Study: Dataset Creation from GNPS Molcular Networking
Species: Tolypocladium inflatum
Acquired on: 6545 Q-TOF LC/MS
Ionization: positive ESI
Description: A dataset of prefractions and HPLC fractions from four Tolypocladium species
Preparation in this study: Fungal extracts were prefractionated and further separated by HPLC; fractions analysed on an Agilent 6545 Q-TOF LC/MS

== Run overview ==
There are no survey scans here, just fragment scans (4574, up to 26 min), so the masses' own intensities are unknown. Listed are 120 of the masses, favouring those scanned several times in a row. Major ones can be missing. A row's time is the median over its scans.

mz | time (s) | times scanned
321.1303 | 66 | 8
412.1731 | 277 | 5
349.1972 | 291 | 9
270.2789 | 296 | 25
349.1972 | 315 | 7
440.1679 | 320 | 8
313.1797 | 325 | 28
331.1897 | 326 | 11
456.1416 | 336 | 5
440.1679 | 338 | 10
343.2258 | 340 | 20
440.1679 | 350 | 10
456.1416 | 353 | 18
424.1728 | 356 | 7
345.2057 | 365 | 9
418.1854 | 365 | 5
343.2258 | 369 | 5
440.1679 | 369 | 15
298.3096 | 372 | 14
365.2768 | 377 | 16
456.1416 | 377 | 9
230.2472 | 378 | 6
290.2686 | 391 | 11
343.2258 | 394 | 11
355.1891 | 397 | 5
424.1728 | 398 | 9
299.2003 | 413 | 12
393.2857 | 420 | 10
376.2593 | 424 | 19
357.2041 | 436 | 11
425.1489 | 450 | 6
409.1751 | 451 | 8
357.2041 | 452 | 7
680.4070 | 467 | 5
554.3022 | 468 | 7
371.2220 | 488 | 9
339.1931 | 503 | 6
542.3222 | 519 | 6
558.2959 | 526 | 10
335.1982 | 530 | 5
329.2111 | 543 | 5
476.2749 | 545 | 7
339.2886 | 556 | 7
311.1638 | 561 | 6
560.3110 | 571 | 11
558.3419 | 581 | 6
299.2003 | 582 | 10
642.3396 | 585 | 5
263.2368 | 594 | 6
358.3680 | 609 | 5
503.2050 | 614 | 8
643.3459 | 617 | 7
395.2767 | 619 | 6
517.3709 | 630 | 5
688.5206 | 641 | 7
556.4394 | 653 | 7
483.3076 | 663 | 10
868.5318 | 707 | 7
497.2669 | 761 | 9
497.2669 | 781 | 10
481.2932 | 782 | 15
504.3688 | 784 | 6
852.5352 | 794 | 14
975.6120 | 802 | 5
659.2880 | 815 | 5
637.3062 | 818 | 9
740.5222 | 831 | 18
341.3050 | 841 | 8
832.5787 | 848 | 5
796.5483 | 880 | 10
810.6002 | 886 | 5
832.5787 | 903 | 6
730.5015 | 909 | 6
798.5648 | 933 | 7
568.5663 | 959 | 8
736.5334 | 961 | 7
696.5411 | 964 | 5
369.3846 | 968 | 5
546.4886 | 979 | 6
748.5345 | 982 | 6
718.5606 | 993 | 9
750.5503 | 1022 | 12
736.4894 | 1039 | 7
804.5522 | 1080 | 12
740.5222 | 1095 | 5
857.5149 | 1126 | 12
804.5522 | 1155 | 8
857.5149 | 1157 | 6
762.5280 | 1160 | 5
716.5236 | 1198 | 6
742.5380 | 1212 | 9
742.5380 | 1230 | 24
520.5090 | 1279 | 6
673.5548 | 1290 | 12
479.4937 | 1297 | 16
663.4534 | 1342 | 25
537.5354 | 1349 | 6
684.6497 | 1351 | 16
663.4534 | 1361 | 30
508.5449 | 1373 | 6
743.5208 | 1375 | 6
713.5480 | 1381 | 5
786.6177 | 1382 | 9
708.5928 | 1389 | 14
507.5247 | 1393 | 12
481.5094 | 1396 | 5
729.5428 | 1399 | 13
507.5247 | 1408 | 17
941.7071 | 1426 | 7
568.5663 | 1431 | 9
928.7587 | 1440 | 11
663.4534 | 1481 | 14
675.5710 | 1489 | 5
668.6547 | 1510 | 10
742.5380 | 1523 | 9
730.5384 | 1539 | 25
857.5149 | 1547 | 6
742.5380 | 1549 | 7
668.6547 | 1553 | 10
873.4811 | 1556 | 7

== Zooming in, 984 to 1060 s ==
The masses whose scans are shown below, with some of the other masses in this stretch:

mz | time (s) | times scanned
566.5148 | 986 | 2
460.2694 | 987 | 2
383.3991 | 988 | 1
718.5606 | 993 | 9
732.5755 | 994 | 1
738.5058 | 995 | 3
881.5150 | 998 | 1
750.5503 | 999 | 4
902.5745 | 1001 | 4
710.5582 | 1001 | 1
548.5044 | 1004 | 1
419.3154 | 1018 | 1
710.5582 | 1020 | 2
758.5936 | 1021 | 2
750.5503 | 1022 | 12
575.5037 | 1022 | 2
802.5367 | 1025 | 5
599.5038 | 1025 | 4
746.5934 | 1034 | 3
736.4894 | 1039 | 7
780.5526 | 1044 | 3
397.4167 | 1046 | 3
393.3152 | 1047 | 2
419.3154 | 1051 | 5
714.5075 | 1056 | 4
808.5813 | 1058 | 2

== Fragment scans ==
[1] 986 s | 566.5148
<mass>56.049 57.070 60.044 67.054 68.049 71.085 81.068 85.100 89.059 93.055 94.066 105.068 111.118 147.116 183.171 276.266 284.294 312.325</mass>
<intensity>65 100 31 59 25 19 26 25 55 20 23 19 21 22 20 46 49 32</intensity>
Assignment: Ion formula probably C35H68NO4+.
Assigned peaks:
- 57.070: C4H9+
- 67.054: C5H7+
- 71.085: C5H11+
- 93.055: C3H9O3+

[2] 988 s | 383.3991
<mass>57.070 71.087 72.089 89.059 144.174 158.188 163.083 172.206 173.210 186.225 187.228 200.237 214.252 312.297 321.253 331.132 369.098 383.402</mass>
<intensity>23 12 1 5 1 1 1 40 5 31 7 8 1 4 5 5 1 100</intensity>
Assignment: Fragments with one fitting formula: 172.206 C11H26N+, 89.059 C4H9O2+. No confident formula. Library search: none.

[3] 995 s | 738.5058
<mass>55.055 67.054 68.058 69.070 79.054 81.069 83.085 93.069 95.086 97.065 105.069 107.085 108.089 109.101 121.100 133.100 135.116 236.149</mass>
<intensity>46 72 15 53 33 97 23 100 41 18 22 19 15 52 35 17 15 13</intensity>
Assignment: Ion formula C41H73NO8P+; adduct and structure open. Class: Glycerophospholipids.
Assigned peaks:
- 55.055: C4H7+
- 67.054: C5H7+
- 69.070: C5H9+
- 79.054: C6H7+
- 81.069: C6H9+
- 83.085: C6H11+
- 93.069: C7H9+
- 95.086: C7H11+
- 97.065: C6H9O+
- 105.069: C8H9+
- 107.085: C8H11+
- 109.101: C8H13+
- 236.149: C10H22NO5+

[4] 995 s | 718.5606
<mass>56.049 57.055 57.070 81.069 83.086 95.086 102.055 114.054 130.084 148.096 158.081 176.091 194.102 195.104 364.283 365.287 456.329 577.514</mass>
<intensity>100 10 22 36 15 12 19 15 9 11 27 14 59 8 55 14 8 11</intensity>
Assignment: Fragments with one fitting formula: 158.081 C7H12NO3+, 102.055 C4H8NO2+, 95.086 C7H11+, 57.070 C4H9+, 56.049 C3H6N+. No confident formula. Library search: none.

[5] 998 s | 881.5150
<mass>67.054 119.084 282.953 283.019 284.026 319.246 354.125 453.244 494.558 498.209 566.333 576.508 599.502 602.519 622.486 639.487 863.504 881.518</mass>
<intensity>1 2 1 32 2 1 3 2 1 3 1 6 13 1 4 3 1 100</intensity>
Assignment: Likely formula C45H79O13P ([M+Na]+, ion C45H79NaO13P+). Class: Glycerophospholipids.
Assigned peaks:
- 67.054: C5H7+
- 283.019: C6H13NaO9P+
- 354.125: C24H18O3+•
- 453.244: C31H33O3+
- 599.502: C37H68NaO4+
- 639.487: C39H69NaO3P+
- 863.504: C45H77NaO12P+
- 881.518: precursor

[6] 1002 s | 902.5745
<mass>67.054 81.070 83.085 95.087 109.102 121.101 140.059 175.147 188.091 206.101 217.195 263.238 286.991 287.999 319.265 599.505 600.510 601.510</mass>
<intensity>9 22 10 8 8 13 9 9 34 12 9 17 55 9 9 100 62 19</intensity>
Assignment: Ion formula probably C47H85NO13P+.
Assigned peaks:
- 67.054: C5H7+
- 81.070: C6H9+
- 83.085: C6H11+
- 121.101: C9H13+
- 175.147: C13H19+
- 217.195: C16H25+
- 263.238: C18H31O+
- 286.991: C9H5NO10+•
- 599.505: C39H67O4+
- 600.510: C35H71NO4P+

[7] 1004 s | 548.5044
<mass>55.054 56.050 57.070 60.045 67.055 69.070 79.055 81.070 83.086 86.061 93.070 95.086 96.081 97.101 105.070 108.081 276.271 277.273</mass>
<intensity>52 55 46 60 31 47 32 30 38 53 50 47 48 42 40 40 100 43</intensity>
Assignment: Ion formula probably C35H66NO3+. The call may need more than this one scan.
Assigned peaks:
- 55.054: C4H7+
- 57.070: C4H9+
- 69.070: C5H9+
- 79.055: C6H7+
- 81.070: C6H9+
- 83.086: C6H11+
- 93.070: C7H9+
- 95.086: C7H11+
- 97.101: C7H13+
- 105.070: C8H9+

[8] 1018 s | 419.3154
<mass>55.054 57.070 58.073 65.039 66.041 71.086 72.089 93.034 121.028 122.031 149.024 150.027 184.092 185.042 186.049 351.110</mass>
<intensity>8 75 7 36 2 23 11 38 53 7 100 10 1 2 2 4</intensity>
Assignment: [M+H]+, C26H42O4, C(CCCCCC(C)C)OC(=O)c1ccccc1C(=O)OCCCCCCC(C)C, Diisononyl phthalate [level 2] Regioisomers cannot be ruled out by MS2. (Benzenoids > Benzene and substituted derivatives).
Assigned peaks:
- 57.070: C4H9+
- 65.039: C5H5+
- 71.086: C5H11+
- 93.034: C6H5O+
- 121.028: C7H5O2+
- 149.024: C8H5O3+

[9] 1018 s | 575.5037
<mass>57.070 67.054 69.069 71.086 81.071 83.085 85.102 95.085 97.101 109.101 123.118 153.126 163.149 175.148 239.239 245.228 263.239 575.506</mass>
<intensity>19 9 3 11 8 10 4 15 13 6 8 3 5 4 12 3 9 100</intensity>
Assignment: Likely formula C37H68O5 ([M+H-H2O]+, ion C37H67O4+). Class: Glycerolipids.
Assigned peaks:
- 57.070: C4H9+
- 67.054: C5H7+
- 69.069: C5H9+
- 71.086: C5H11+
- 81.071: C6H9+
- 83.085: C6H11+
- 85.102: C6H13+
- 95.085: C7H11+
- 97.101: C7H13+
- 109.101: C8H13+
- 123.118: C9H15+
- 153.126: C10H17O+
- 175.148: C13H19+
- 575.506: precursor

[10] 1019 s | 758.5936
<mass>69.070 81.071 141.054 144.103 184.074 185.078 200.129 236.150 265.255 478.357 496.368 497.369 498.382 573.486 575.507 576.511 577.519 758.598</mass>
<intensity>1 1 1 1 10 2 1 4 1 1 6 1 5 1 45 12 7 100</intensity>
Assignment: [M+H]+ of DGTS 36:5, C46H79NO7 (rule-based lipid annotation).
Assigned peaks:
- 236.150: C10H22NO5+
- 575.507: C40H65NO+•
- 577.519: C37H69O4+
- 758.598: precursor

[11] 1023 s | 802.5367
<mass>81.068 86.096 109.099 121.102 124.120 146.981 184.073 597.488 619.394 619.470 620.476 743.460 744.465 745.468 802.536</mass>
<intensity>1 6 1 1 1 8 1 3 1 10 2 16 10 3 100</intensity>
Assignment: [M+Na]+ of PC 36:5, C44H78NO8P.
Assigned peaks:
- 86.096: C5H12N+
- 146.981: C2H5NaO4P+
- 597.488: C39H65O4+
- 743.460: C41H69NaO8P+
- 802.536: precursor

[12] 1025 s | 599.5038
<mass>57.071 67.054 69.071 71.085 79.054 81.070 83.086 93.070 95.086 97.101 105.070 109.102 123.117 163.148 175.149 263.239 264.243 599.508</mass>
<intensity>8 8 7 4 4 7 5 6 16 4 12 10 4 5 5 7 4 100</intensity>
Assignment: Fragments with one fitting formula: 163.148 C12H19+, 123.117 C9H15+, 105.070 C8H9+, 97.101 C7H13+, 93.070 C7H9+, 83.086 C6H11+, 81.070 C6H9+, 79.054 C6H7+, 67.054 C5H7+. No confident formula. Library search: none.

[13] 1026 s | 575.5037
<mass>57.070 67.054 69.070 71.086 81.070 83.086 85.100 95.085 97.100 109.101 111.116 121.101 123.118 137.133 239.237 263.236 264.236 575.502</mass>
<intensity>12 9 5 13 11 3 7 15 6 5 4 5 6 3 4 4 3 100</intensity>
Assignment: Ion formula C37H67O4+; adduct and structure open. Class: Glycerolipids.
Assigned peaks:
- 57.070: C4H9+
- 67.054: C5H7+
- 69.070: C5H9+
- 71.086: C5H11+
- 81.070: C6H9+
- 83.086: C6H11+
- 95.085: C7H11+
- 109.101: C8H13+
- 121.101: C9H13+
- 137.133: C10H17+
- 239.237: C16H31O+
- 263.236: C18H31O+
- 575.502: precursor

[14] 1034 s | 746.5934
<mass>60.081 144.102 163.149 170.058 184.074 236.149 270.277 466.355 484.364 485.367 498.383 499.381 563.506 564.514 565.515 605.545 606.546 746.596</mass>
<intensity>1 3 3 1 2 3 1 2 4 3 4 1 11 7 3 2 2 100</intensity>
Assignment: DGTS 35:4, C45H79NO7, [M+H]+; DGTS or DGTA betaine lipid by its class-specific fragments.
Assigned peaks:
- 144.102: C7H14NO2+
- 163.149: C12H19+
- 170.058: C8H10O4+•
- 236.149: C10H22NO5+
- 484.364: C27H50NO6+
- 563.506: C39H65NO+•
- 564.514: C39H66NO+
- 606.546: C38H72NO4+
- 746.596: precursor

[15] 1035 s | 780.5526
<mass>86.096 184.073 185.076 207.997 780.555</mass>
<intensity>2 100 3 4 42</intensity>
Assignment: Likely formula C44H78NO8P ([M+H]+, ion C44H79NO8P+). Class: Glycerophospholipids.
Assigned peaks:
- 184.073: C5H15NO4P+
- 780.555: precursor

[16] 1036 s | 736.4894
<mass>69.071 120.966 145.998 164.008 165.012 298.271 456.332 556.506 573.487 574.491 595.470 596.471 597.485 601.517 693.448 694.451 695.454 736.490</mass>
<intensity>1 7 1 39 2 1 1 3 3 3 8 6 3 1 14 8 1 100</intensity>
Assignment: Likely formula C39H72NO8P ([M+Na]+, ion C39H72NNaO8P+). Class: Glycerophospholipids.
Assigned peaks:
- 164.008: C2H8NNaO4P+
- 556.506: C35H67NNaO2+
- 693.448: C37H67NaO8P+
- 736.490: precursor

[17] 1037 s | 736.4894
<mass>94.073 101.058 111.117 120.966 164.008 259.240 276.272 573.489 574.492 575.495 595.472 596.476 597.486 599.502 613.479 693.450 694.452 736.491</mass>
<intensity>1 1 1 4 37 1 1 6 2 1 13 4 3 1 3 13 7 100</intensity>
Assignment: Likely formula C39H72NO8P ([M+Na]+, ion C39H72NNaO8P+). Class: Glycerophospholipids.
Assigned peaks:
- 164.008: C2H8NNaO4P+
- 573.489: C37H65O4+
- 613.479: C37H66NaO5+
- 736.491: precursor

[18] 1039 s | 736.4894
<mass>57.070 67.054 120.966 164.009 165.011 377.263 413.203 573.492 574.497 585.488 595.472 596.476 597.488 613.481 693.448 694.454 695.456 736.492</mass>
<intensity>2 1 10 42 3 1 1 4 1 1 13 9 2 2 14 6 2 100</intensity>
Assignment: Likely formula C39H72NO8P ([M+Na]+, ion C39H72NNaO8P+). Class: Glycerophospholipids.
Assigned peaks:
- 164.009: C2H8NNaO4P+
- 693.448: C37H67NaO8P+
- 736.492: precursor

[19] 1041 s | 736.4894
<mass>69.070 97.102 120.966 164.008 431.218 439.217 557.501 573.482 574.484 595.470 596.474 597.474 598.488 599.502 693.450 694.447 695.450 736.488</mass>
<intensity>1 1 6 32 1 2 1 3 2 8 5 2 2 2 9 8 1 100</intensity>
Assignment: Likely formula C39H72NO8P ([M+Na]+, ion C39H72NNaO8P+). Class: Glycerophospholipids.
Assigned peaks:
- 69.070: C5H9+
- 164.008: C2H8NNaO4P+
- 574.484: C36H64NO4+
- 595.470: C37H64NaO4+
- 599.502: C37H68NaO4+
- 736.488: precursor

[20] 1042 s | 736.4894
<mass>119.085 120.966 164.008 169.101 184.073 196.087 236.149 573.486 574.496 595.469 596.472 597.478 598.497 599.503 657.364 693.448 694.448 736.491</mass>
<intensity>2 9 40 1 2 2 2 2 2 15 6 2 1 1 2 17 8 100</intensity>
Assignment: Ion formula C39H72NNaO8P+; adduct and structure open. Class: Glycerophospholipids.
Assigned peaks:
- 119.085: C9H11+
- 164.008: C2H8NNaO4P+
- 595.469: C37H64NaO4+
- 693.448: C37H67NaO8P+
- 736.491: precursor

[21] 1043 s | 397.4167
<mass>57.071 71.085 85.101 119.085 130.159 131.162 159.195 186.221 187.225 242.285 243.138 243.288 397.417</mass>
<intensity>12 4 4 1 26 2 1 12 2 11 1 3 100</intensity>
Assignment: Likely formula C25H52N2O ([M+H]+, ion C25H53N2O+). Class: Organic carbonic acids and derivatives.
Assigned peaks:
- 57.071: C4H9+
- 71.085: C5H11+
- 85.101: C6H13+
- 130.159: C8H20N+
- 186.221: C12H28N+
- 242.285: C16H36N+
- 397.417: precursor
Chance of each structure for C25H52N2O [M+H]+:
- 0.21 CCCCCCCCCCCCCCCCNC(=O)NCCCCCCCC (in silico)
- 0.04 1,1,3-tris(2-ethylhexyl)urea, CCCCC(CC)CNC(=O)N(CC(CC)CCCC)CC(CC)CCCC
- 0.75 none of these

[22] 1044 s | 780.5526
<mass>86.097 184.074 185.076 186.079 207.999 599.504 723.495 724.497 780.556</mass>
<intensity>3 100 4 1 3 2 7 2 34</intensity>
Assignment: phosphatidylcholine; PC 36:5; C44H78NO8P; [M+H]+. Only the total of carbons and double bonds is known.
Assigned peaks:
- 184.074: C5H15NO4P+
- 723.495: C41H72O8P+
- 780.556: precursor

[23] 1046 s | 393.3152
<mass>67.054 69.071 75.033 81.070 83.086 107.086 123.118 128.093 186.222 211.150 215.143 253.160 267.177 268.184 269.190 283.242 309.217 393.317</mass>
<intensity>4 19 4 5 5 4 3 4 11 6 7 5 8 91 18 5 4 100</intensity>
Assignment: Ion formula probably C28H41O+. A better scan would help confirm this.

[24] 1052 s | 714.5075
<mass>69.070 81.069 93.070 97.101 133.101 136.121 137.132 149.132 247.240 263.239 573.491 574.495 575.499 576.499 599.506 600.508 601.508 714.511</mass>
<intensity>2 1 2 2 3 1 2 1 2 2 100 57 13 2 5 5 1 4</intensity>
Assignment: Level 3: PE 34:3 | C39H72NO8P | [M+H]+.
Assigned peaks:
- 574.495: C33H69NO4P+
- 714.511: precursor

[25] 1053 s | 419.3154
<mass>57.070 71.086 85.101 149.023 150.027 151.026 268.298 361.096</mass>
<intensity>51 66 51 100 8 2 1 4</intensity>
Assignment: Precursor ion composition C26H43O4+; no structure assigned.
Assigned peaks:
- 57.070: C4H9+
- 71.086: C5H11+
- 85.101: C6H13+
- 149.023: C8H5O3+

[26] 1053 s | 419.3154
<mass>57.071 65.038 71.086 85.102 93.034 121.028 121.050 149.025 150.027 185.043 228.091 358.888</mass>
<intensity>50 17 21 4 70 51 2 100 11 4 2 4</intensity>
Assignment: Level 2: Diisononyl phthalate | C26H42O4 | [M+H]+ | CC(C)CCCCCCOC(=O)c1ccccc1C(=O)OCCCCCCC(C)C No standard was run, so an isomer is possible. Belongs to Benzenoids / Benzene and substituted derivatives.
Assigned peaks:
- 57.071: C4H9+
- 65.038: C5H5+
- 71.086: C5H11+
- 93.034: C6H5O+
- 121.028: C7H5O2+

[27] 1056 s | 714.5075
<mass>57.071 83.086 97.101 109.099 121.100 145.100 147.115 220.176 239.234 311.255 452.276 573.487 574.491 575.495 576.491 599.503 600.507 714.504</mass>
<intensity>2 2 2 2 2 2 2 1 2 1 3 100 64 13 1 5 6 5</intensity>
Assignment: PE 34:3, C39H72NO8P, [M+H]+; phosphatidylethanolamine by its class-specific fragments.
Assigned peaks:
- 573.487: C37H65O4+
- 714.504: precursor

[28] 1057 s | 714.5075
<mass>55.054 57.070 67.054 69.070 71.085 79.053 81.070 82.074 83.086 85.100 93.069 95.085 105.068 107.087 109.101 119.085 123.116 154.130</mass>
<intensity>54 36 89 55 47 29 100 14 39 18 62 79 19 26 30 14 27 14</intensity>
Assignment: Ion formula C39H73NO8P+; adduct and structure open. Class: Glycerophospholipids.
Assigned peaks:
- 55.054: C4H7+
- 57.070: C4H9+
- 67.054: C5H7+
- 69.070: C5H9+
- 71.085: C5H11+
- 79.053: C6H7+
- 81.070: C6H9+
- 83.086: C6H11+
- 93.069: C7H9+
- 95.085: C7H11+
- 109.101: C8H13+
- 119.085: C9H11+

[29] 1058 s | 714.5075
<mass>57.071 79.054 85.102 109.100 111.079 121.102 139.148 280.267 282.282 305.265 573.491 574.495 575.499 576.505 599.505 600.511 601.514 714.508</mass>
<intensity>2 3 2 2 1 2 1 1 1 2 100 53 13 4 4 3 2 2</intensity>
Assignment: [M+H]+ of PE 34:3, C39H72NO8P (rule-based lipid annotation).
Assigned peaks:
- 574.495: C33H69NO4P+
- 714.508: precursor

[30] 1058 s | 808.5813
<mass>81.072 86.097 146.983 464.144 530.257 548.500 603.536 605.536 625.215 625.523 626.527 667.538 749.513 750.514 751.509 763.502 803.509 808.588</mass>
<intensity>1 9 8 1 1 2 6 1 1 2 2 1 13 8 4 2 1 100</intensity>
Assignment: Ion formula C44H84NNaO8P+; adduct and structure open.

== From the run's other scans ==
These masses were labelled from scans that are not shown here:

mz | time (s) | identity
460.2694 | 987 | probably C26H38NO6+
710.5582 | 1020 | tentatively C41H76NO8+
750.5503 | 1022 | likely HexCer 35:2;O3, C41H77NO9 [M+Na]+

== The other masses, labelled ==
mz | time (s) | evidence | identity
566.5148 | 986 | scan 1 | tentatively C35H68NO4+
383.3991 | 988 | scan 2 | unassigned
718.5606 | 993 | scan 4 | unassigned
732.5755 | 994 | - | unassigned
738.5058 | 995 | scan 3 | C41H73NO8P+
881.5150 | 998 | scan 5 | probably C45H79O13P [M+Na]+
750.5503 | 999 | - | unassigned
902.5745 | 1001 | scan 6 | tentatively C47H85NO13P+
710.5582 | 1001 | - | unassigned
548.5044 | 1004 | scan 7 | tentatively C35H66NO3+
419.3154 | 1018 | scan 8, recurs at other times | putatively Diisononyl phthalate or an isomer, C26H42O4 [M+H]+, usually a lab contaminant (perhaps background, or a peak's tail)
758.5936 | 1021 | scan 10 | DGTS 36:5, C46H79NO7 [M+H]+
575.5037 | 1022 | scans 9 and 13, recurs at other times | probably C37H68O5 [M+H-H2O]+ (perhaps background, or a peak's tail)
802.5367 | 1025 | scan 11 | PC 36:5, C44H78NO8P [M+Na]+
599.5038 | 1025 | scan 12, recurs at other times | unassigned (perhaps background, or a peak's tail)
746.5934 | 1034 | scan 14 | DGTS 35:4, C45H79NO7 [M+H]+
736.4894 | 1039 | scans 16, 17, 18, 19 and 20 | probably C39H72NO8P [M+Na]+
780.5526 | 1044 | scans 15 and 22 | PC 36:5, C44H78NO8P [M+H]+
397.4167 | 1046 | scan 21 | probably C25H52N2O [M+H]+
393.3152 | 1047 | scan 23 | tentatively C28H41O+
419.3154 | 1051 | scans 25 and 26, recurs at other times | putatively Diisononyl phthalate or an isomer, C26H42O4 [M+H]+, usually a lab contaminant (perhaps background, or a peak's tail)
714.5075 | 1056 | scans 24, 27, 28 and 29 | PE 34:3, C39H72NO8P [M+H]+
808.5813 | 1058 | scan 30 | probably C44H84NNaO8P+